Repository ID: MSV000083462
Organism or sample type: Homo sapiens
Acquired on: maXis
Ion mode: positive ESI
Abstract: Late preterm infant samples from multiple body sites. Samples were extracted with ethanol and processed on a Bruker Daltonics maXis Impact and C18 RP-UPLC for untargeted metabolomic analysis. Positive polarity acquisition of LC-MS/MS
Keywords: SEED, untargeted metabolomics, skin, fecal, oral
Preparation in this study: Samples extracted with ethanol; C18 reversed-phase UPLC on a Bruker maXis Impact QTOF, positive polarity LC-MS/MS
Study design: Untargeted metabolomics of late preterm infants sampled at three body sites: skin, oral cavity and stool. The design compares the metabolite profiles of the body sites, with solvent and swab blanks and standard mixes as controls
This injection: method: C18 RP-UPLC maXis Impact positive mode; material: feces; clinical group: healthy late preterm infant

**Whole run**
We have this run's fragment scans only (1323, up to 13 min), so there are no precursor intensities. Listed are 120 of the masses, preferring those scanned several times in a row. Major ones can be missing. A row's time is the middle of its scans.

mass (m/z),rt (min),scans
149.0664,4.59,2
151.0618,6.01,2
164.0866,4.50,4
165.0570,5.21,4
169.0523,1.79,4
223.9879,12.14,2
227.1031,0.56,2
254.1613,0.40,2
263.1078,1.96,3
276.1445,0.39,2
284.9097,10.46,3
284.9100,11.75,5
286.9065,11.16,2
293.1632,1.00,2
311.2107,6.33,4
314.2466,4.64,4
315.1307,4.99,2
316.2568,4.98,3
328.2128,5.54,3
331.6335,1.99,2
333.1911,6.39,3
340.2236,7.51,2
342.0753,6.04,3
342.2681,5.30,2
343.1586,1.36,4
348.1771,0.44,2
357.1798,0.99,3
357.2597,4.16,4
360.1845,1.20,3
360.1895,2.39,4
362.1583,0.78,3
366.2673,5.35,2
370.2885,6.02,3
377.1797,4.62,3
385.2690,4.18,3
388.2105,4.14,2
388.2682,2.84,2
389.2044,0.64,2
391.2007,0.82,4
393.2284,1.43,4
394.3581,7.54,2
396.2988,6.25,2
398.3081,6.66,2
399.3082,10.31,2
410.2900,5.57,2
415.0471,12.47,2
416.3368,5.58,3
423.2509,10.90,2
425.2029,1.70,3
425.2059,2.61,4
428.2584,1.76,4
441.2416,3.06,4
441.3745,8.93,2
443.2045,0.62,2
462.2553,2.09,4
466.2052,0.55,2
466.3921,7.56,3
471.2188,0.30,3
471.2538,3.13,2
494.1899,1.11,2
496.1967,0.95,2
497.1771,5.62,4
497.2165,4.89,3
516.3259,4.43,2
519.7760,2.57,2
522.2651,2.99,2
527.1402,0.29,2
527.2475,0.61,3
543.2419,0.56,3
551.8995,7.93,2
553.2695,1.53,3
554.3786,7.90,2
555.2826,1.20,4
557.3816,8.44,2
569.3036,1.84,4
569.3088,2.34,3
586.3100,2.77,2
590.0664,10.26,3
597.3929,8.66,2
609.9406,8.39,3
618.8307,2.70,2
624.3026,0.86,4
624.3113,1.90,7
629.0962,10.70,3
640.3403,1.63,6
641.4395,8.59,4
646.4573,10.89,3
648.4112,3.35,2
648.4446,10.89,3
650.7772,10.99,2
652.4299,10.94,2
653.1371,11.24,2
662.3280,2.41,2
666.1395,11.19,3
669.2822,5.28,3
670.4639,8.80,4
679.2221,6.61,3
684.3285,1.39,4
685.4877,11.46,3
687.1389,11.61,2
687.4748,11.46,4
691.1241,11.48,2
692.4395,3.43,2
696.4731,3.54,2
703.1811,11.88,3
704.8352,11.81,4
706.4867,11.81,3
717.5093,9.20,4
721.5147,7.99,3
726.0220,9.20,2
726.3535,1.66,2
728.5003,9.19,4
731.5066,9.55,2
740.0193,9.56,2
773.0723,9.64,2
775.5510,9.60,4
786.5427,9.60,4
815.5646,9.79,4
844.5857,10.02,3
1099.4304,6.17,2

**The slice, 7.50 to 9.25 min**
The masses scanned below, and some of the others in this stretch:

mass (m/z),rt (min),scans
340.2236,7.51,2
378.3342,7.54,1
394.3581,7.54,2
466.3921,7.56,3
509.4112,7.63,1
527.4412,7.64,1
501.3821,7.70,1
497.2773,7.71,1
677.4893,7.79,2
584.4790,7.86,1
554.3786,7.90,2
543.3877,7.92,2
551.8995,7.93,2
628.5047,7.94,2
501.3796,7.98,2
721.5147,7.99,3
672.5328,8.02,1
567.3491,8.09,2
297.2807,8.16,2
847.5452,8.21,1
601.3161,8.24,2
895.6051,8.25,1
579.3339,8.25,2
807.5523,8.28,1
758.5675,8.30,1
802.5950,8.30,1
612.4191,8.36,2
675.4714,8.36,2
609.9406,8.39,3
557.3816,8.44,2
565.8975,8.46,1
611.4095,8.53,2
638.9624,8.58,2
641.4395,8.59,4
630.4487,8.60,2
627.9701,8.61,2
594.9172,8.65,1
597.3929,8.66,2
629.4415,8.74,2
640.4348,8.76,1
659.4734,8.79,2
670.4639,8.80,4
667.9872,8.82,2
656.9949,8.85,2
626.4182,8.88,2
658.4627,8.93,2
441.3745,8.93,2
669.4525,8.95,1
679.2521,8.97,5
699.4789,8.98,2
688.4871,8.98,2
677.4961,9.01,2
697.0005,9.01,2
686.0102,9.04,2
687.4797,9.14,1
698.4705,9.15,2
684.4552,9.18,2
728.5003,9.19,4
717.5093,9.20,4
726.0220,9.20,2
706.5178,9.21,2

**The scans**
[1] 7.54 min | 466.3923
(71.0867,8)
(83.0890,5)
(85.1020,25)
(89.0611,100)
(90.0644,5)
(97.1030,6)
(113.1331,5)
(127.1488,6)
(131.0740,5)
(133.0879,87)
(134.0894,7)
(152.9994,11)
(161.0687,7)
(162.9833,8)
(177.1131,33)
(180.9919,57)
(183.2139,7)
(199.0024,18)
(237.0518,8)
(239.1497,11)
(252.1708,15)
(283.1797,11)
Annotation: Fragments with one fitting formula: 127.1488 C9H19+, 97.1030 C7H13+, 89.0611 C4H9O2+, 85.1020 C6H13+, 71.0867 C5H11+.

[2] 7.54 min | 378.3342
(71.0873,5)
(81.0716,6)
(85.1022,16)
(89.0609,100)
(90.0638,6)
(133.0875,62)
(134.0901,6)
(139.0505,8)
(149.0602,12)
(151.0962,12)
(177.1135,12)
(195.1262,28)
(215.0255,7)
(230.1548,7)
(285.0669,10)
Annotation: Fragments with one fitting formula: 89.0609 C4H9O2+, 85.1022 C6H13+, 81.0716 C6H9+, 71.0873 C5H11+.

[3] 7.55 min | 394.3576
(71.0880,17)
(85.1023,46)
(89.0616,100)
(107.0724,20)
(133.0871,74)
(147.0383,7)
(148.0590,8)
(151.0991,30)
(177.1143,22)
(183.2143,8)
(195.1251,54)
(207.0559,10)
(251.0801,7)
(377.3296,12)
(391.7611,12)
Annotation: Tentatively 2-[2-[2-(2-tridecoxyethoxy)ethoxy]ethoxy]ethanol, CCCCCCCCCCCCCOCCOCCOCCOCCO or a related isomer (C21H44O5, [M+NH4]+). This scan alone may not settle the call. Confidence 0.54.
Peak formulas, by exact mass: 377.3296 C21H45O5+ loss of NH3; 195.1251 C8H19O5+; 107.0724 C4H11O3+; 85.1023 C6H13+

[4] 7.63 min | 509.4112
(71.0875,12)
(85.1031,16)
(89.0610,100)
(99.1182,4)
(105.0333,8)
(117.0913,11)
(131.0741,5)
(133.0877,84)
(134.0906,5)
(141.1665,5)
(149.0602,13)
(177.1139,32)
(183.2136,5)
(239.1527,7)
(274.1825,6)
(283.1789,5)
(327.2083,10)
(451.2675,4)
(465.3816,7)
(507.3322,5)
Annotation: Likely formula C27H56O8 ([M+H]+, ion C27H57O8+). This scan alone may not settle the call. Confidence 0.75.
Peak formulas, by exact mass: 465.3816 C25H53O7+ loss of C2H4O; 283.1789 C12H27O7+; 239.1527 C10H23O6+; 183.2136 C13H27+; 149.0602 C9H9O2+; 117.0913 C6H13O2+; 105.0333 C7H5O+; 99.1182 C7H15+; 85.1031 C6H13+; 71.0875 C5H11+
Structure candidates for C27H56O8 [M+H]+, most likely first: CCCCCCCCCCCCCOCCOCCOCCOCCOCCOCCOCCO, p=0.09; CC(C)CCCCCCCCCCOCCOCCOCCOCCOCCOCCOCCO, p=0.07; not listed, p=0.84

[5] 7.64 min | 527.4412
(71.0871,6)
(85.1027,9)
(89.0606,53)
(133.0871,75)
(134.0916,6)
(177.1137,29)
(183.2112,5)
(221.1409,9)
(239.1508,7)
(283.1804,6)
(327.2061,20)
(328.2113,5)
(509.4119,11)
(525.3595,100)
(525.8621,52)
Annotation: Fragments with one fitting formula: 89.0606 C4H9O2+, 85.1027 C6H13+, 71.0871 C5H11+.

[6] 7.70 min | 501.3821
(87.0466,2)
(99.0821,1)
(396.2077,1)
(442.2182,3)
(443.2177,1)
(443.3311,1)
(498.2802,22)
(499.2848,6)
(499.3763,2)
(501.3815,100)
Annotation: Best ion formula, uncertain: C26H54NaO7+. This ion alone may not settle the call.

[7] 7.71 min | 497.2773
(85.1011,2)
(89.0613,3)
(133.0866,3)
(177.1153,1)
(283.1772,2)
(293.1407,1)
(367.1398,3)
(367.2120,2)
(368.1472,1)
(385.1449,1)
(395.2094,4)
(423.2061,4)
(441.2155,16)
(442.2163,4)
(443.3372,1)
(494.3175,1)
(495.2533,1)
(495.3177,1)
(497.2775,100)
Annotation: Best ion formula, uncertain: C24H42NaO9+. This scan alone may not settle the call. Confidence 0.67.
Peak formulas, by exact mass: 497.2775 C24H42NaO9+ (precursor); 441.2155 C20H34NaO9+ loss of C4H8; 385.1449 C16H26NaO9+; 367.1398 C16H24NaO8+; 283.1772 C12H27O7+; 133.0866 C6H13O3+; 89.0613 C4H9O2+; 85.1011 C6H13+

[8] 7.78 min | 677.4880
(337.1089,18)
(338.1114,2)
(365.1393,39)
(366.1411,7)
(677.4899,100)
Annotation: Best ion formula, uncertain: C34H70NaO11+. This ion alone may not settle the call.

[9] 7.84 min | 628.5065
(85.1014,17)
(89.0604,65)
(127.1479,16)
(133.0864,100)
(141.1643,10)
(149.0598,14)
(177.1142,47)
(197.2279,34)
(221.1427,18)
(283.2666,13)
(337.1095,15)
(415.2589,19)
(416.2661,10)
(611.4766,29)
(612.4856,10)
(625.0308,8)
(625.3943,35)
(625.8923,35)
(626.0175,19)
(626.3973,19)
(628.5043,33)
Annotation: Best ion formula, uncertain: C32H70NO10+. This scan alone may not settle the call. Confidence 0.61.
Peak formulas, by exact mass: 628.5043 C32H70NO10+ (precursor); 611.4766 C32H67O10+ loss of NH3; 415.2589 C18H39O10+; 283.2666 C18H35O2+; 197.2279 C14H29+; 177.1142 C8H17O4+; 149.0598 C9H9O2+; 141.1643 C10H21+; 133.0864 C6H13O3+; 127.1479 C9H19+; 89.0604 C4H9O2+; 85.1014 C6H13+
Structure candidates for C32H66O10 [M+NH4]+, most likely first: CCCCCCCCCCCCCCOCCOCCOCCOCCOCCOCCOCCOCCOCCO, p=0.26; CCCCCCCCOCCOCCOCCOCCOCCOCCOCCOCCOCCOCCCCCC, p=0.03; CCCCCCCOCCOCCOCCOCCOCCOCCOCCOCCOCCOCCCCCCC, p=0.03; not listed, p=0.68

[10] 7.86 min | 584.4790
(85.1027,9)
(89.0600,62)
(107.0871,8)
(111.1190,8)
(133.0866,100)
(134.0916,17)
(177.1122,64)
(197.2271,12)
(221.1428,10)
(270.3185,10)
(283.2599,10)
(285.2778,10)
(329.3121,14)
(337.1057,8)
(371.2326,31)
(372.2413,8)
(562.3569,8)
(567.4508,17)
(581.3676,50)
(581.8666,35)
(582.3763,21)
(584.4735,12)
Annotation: Tentatively CCCCCCCCCCCCCCOCCOCCOCCOCCOCCOCCOCCOCCO or a related isomer (C30H62O9, [M+NH4]+). This scan alone may not settle the call. Confidence 0.54.
Peak formulas, by exact mass: 584.4735 C30H66NO9+ (precursor); 567.4508 C30H63O9+ loss of NH3; 371.2326 C16H35O9+; 285.2778 C18H37O2+; 270.3185 C18H40N+; 197.2271 C14H29+; 177.1122 C8H17O4+; 133.0866 C6H13O3+; 111.1190 C8H15+; 107.0871 C8H11+; 89.0600 C4H9O2+; 85.1027 C6H13+

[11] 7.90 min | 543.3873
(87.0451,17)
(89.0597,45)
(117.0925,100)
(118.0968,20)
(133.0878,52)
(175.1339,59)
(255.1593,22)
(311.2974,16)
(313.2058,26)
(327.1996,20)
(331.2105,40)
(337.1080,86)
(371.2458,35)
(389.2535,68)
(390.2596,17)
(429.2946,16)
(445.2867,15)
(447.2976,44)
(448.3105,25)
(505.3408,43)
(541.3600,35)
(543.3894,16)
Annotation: Fragments with one fitting formula: 89.0597 C4H9O2+, 87.0451 C4H7O2+.

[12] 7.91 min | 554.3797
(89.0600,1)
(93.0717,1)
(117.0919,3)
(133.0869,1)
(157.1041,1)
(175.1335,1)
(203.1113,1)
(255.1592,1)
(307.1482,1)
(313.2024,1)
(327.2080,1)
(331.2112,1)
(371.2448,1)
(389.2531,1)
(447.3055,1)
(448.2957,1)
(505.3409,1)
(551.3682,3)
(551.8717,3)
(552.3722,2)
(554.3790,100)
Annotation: Fragments with one fitting formula: 93.0717 C7H9+, 89.0600 C4H9O2+.

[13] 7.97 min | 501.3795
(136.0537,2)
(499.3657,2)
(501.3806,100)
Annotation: Best ion formula, uncertain: C26H54NaO7+. This ion alone may not settle the call. Confidence 0.73.

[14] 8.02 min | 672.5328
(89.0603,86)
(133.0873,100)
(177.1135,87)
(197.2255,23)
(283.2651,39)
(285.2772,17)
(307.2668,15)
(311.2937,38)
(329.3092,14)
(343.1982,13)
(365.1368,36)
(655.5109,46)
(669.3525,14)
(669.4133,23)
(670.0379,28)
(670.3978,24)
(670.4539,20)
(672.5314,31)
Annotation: Likely formula C34H70O11 ([M+NH4]+, ion C34H74NO11+). This scan alone may not settle the call. Confidence 0.70.
Peak formulas, by exact mass: 672.5314 C34H74NO11+ (precursor); 343.1982 C14H31O9+; 311.2937 C20H39O2+; 307.2668 C20H35O2+; 285.2772 C18H37O2+; 283.2651 C18H35O2+; 197.2255 C14H29+; 177.1135 C8H17O4+; 133.0873 C6H13O3+; 89.0603 C4H9O2+
Structure candidates for C34H70O11 [M+NH4]+, most likely first: CCCCCCCCCCCCCCOCCOCCOCCOCCOCCOCCOCCOCCOCCOCCO, p=0.24; CCCCCCCOCCOCCOCCOCCOCCOCCOCCOCCOCCOCCOCCCCCCC, p=0.04; CCCCCCCCOCCOCCOCCOCCOCCOCCOCCOCCOCCOCCOCCCCCC, p=0.03; not listed, p=0.69

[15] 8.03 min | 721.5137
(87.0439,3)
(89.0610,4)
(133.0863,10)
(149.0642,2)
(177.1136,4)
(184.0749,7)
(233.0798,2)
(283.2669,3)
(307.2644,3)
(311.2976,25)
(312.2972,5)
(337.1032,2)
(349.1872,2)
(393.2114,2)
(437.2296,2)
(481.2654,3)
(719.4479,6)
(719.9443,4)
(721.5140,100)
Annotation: Best ion formula, uncertain: C36H74NaO12+. This ion alone may not settle the call. Confidence 0.66.
Peak formulas, by exact mass: 721.5140 C36H74NaO12+ (precursor); 481.2654 C20H42NaO11+; 311.2976 C20H39O2+; 283.2669 C18H35O2+; 177.1136 C8H17O4+; 133.0863 C6H13O3+; 89.0610 C4H9O2+; 87.0439 C4H7O2+

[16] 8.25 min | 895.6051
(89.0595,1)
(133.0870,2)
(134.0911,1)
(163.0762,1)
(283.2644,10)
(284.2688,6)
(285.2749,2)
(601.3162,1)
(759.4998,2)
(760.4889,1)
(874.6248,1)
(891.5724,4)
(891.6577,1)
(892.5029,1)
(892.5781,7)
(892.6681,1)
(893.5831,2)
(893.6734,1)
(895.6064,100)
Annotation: Tentatively CCCCCCCCCCCCCCCC(=O)OCCOCCOCCOCCOCCOCCOCCOCCOCCOCCOCCOCCOCCOCCO or a related isomer (C44H88O16, [M+Na]+). Confidence 0.60.
Peak formulas, by exact mass: 895.6064 C44H88NaO16+ (precursor); 601.3162 C26H49O15+; 283.2644 C18H35O2+; 163.0762 C10H11O2+; 133.0870 C6H13O3+; 89.0595 C4H9O2+

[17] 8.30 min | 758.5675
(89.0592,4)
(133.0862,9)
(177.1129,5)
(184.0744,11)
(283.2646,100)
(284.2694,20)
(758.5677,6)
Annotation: Likely CCCCCCCCCCCCCCCC(=O)OCCOCCOCCOCCOCCOCCOCCOCCOCCOCCOCCO or a close isomer (C38H76O13, [M+NH4]+). Confidence 0.71.
Peak formulas, by exact mass: 758.5677 C38H80NO13+ (precursor); 283.2646 C18H35O2+; 177.1129 C8H17O4+; 133.0862 C6H13O3+; 89.0592 C4H9O2+

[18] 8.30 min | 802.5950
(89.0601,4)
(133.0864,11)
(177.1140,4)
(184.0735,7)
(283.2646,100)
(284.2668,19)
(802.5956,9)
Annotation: Likely CCCCCCCCCCCCCCCC(=O)OCCOCCOCCOCCOCCOCCOCCOCCOCCOCCOCCOCCO or a close isomer (C40H80O14, [M+NH4]+). Confidence 0.71.
Peak formulas, by exact mass: 802.5956 C40H84NO14+ (precursor); 283.2646 C18H35O2+; 177.1140 C8H17O4+; 133.0864 C6H13O3+; 89.0601 C4H9O2+

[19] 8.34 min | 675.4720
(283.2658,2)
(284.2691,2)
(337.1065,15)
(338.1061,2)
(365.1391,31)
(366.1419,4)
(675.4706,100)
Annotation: Best ion formula, uncertain: C34H68NaO11+. This ion alone may not settle the call.

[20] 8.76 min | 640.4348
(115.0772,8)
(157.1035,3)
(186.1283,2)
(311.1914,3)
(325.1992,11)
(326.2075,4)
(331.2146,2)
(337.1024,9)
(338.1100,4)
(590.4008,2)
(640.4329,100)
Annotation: Tentative formulas, best first: C35H63NO7P+ 0.32.

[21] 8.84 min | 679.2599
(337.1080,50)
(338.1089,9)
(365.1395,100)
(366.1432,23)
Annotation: Tentative formulas, best first: C33H43O15+ 0.37.

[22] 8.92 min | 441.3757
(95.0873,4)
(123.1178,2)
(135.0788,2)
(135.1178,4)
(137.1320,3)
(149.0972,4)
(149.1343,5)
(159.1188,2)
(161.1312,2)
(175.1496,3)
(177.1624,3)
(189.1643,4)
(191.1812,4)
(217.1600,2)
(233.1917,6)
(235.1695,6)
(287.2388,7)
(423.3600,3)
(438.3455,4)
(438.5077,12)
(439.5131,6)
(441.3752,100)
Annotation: Ion formula C30H49O2+; adduct and structure open. Confidence 1.00.
Peak formulas, by exact mass: 441.3752 C30H49O2+ (precursor); 423.3600 C30H47O+ loss of H2O; 287.2388 C20H31O+; 235.1695 C15H23O2+; 233.1917 C16H25O+; 217.1600 C15H21O+; 191.1812 C14H23+; 189.1643 C14H21+; 177.1624 C13H21+; 175.1496 C13H19+; 161.1312 C12H17+; 159.1188 C12H15+; 149.1343 C11H17+; 149.0972 C10H13O+; 137.1320 C10H17+; 135.1178 C10H15+; 123.1178 C9H15+; 95.0873 C7H11+

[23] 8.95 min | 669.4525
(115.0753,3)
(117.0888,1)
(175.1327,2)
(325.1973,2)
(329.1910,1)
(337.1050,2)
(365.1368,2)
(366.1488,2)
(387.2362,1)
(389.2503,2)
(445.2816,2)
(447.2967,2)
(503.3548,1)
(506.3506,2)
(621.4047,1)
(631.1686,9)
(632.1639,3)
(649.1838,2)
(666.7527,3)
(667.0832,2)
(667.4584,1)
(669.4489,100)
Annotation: Best ion formula, uncertain: C35H67NaO8P+. This ion alone may not settle the call.

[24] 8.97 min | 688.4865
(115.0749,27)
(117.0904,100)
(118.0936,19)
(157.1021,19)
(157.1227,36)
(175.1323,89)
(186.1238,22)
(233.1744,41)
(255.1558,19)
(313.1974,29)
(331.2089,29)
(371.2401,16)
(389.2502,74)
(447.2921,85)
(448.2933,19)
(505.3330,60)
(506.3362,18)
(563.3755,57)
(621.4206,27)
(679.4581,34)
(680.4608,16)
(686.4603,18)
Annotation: Unknown.

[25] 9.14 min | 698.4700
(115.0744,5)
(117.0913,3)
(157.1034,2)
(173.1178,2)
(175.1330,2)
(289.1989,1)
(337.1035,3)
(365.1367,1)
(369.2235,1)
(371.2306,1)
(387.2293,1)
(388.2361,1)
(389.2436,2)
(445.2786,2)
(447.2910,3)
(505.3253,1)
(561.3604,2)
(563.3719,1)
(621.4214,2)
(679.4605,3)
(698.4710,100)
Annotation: Best ion formula, uncertain: C38H69NO8P+. This scan alone may not settle the call. Confidence 0.72.
Peak formulas, by exact mass: 698.4710 C38H69NO8P+ (precursor); 563.3719 C29H56O8P+; 561.3604 C29H54O8P+; 505.3253 C26H50O7P+; 447.2910 C23H44O6P+; 389.2436 C20H38O5P+; 387.2293 C20H36O5P+; 175.1330 C9H19O3+; 173.1178 C9H17O3+; 157.1034 C12H13+; 117.0913 C6H13O2+; 115.0744 C6H11O2+

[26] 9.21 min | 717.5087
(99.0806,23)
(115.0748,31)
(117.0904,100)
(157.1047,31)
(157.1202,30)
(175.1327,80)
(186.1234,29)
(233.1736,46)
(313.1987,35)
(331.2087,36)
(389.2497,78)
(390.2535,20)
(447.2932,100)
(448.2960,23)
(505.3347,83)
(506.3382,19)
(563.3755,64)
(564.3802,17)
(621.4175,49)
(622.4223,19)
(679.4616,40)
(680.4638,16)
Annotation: Unassigned.

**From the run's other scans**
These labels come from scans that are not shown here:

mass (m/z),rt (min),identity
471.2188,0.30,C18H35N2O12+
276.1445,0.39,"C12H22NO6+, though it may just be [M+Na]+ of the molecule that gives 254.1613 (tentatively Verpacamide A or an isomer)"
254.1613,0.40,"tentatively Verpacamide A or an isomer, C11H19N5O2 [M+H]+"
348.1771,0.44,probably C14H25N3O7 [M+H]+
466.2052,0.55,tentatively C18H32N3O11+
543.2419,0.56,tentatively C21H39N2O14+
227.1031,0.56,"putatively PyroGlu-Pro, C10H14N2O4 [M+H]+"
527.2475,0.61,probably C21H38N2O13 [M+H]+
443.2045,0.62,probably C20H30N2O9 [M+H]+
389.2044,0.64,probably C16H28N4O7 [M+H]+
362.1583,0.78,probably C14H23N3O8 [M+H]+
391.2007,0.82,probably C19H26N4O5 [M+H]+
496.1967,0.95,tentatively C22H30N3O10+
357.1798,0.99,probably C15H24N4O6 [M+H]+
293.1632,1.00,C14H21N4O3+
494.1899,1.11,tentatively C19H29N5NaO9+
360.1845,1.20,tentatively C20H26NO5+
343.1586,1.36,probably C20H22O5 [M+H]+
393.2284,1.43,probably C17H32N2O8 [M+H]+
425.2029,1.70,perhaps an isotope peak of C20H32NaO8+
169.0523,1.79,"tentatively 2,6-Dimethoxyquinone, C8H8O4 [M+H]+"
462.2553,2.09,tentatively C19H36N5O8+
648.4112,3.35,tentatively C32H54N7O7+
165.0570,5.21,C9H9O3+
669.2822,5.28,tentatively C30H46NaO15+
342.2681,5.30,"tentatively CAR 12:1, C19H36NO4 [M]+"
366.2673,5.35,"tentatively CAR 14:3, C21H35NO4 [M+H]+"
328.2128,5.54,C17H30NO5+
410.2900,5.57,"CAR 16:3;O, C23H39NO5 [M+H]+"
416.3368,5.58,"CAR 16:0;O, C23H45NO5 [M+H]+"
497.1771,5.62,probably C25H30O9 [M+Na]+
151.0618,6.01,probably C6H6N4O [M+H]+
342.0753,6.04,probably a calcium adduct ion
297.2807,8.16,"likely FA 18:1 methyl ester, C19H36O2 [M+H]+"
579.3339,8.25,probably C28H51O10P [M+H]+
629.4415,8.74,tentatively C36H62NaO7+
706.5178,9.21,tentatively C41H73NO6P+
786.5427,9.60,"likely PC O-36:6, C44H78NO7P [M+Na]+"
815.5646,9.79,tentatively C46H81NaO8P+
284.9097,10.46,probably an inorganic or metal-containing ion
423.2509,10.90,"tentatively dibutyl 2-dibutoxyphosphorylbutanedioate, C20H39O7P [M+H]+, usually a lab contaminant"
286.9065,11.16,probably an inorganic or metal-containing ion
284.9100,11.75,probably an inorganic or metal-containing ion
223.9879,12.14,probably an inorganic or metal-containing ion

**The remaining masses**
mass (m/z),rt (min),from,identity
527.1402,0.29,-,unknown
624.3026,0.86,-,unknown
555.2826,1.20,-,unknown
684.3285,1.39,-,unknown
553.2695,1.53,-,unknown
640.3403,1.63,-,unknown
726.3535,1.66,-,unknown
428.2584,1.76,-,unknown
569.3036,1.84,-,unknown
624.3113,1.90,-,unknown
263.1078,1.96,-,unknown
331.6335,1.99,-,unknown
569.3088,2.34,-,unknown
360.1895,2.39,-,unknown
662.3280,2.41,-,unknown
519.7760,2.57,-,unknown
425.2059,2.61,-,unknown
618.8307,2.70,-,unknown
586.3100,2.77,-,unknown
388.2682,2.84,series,"probably a PEG-type polymer or detergent, in a series with steps of C2H4O"
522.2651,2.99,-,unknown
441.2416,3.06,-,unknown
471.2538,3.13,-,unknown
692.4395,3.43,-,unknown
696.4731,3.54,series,"probably a PEG-type polymer or detergent, in a series with steps of C2H4O"
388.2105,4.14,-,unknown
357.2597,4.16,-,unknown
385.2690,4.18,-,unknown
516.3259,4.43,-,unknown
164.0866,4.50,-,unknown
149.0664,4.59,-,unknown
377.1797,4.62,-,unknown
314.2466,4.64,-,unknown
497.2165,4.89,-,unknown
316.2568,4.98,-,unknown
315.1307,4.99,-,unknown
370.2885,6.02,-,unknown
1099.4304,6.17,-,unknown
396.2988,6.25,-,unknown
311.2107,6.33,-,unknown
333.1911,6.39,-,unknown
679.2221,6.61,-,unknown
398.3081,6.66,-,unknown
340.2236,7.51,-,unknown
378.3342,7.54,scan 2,unknown
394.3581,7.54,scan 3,"tentatively 2-[2-[2-(2-tridecoxyethoxy)ethoxy]ethoxy]ethanol or an isomer, C21H44O5 [M+NH4]+, usually a lab contaminant"
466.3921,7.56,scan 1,unknown
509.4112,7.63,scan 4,probably C27H56O8 [M+H]+
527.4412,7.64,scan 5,unknown
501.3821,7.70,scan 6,tentatively C26H54NaO7+
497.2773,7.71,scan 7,tentatively C24H42NaO9+
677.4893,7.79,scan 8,tentatively C34H70NaO11+
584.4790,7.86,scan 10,"tentatively CCCCCCCCCCCCCCOCCOCCOCCOCCOCCOCCOCCOCCO or an isomer, C30H62O9 [M+NH4]+, usually a lab contaminant"
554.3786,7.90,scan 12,unknown
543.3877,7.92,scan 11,unknown
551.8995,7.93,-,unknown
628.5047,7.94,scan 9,tentatively C32H70NO10+
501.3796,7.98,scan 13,tentatively C26H54NaO7+
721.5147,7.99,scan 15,tentatively C36H74NaO12+
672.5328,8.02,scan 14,probably C34H70O11 [M+NH4]+
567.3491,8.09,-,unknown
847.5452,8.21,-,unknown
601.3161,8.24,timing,probably [M+Na]+ of the molecule that gives 579.3339 (C28H51O10P)
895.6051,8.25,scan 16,"tentatively CCCCCCCCCCCCCCCC(=O)OCCOCCOCCOCCOCCOCCOCCOCCOCCOCCOCCOCCOCCOCCO or an isomer, C44H88O16 [M+Na]+, usually a lab contaminant"
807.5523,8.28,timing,"probably [M+Na]+ of the molecule that gives 802.5950 (C40H80O14), usually a lab contaminant"
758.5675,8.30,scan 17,"likely CCCCCCCCCCCCCCCC(=O)OCCOCCOCCOCCOCCOCCOCCOCCOCCOCCOCCO or an isomer, C38H76O13 [M+NH4]+, usually a lab contaminant"
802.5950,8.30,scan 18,"likely CCCCCCCCCCCCCCCC(=O)OCCOCCOCCOCCOCCOCCOCCOCCOCCOCCOCCOCCO or an isomer, C40H80O14 [M+NH4]+, usually a lab contaminant"
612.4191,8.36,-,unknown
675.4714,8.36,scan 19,tentatively C34H68NaO11+
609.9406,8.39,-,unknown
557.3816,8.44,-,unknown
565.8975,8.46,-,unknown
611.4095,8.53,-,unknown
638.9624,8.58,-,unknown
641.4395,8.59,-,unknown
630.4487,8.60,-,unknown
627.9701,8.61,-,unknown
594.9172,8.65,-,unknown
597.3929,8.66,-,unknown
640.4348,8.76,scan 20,unknown
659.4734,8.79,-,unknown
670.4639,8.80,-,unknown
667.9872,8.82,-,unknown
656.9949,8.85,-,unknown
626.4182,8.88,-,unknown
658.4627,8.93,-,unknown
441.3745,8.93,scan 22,C30H49O2+
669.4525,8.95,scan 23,tentatively C35H67NaO8P+
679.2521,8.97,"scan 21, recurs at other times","unknown (perhaps background, or a peak's tail)"
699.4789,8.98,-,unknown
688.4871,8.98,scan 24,unknown
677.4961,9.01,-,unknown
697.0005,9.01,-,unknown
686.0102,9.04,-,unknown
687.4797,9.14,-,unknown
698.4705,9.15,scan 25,tentatively C38H69NO8P+
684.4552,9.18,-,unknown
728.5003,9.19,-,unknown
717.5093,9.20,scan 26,unknown
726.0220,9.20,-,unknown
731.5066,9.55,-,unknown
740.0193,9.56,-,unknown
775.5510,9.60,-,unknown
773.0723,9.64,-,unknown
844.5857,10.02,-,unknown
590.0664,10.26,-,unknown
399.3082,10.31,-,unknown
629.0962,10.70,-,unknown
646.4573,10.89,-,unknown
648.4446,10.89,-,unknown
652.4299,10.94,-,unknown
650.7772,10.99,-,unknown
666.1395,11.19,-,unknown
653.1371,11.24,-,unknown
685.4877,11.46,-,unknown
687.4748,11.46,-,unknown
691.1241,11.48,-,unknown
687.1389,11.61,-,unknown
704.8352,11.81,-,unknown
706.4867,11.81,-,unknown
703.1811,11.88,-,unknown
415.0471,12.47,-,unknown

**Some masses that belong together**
- At 8.25 min, 2 masses probably come from one molecule, C28H51O10P: 579.3339 [M+H]+ and 601.3161 [M+Na]+.
- At 8.30 min, 2 masses probably come from one molecule, likely CCCCCCCCCCCCCCCC(=O)OCCOCCOCCOCCOCCOCCOCCOCCOCCOCCOCCOCCO or an isomer (C40H80O14), usually a lab contaminant: 802.5950 [M+NH4]+ and 807.5523 [M+Na]+.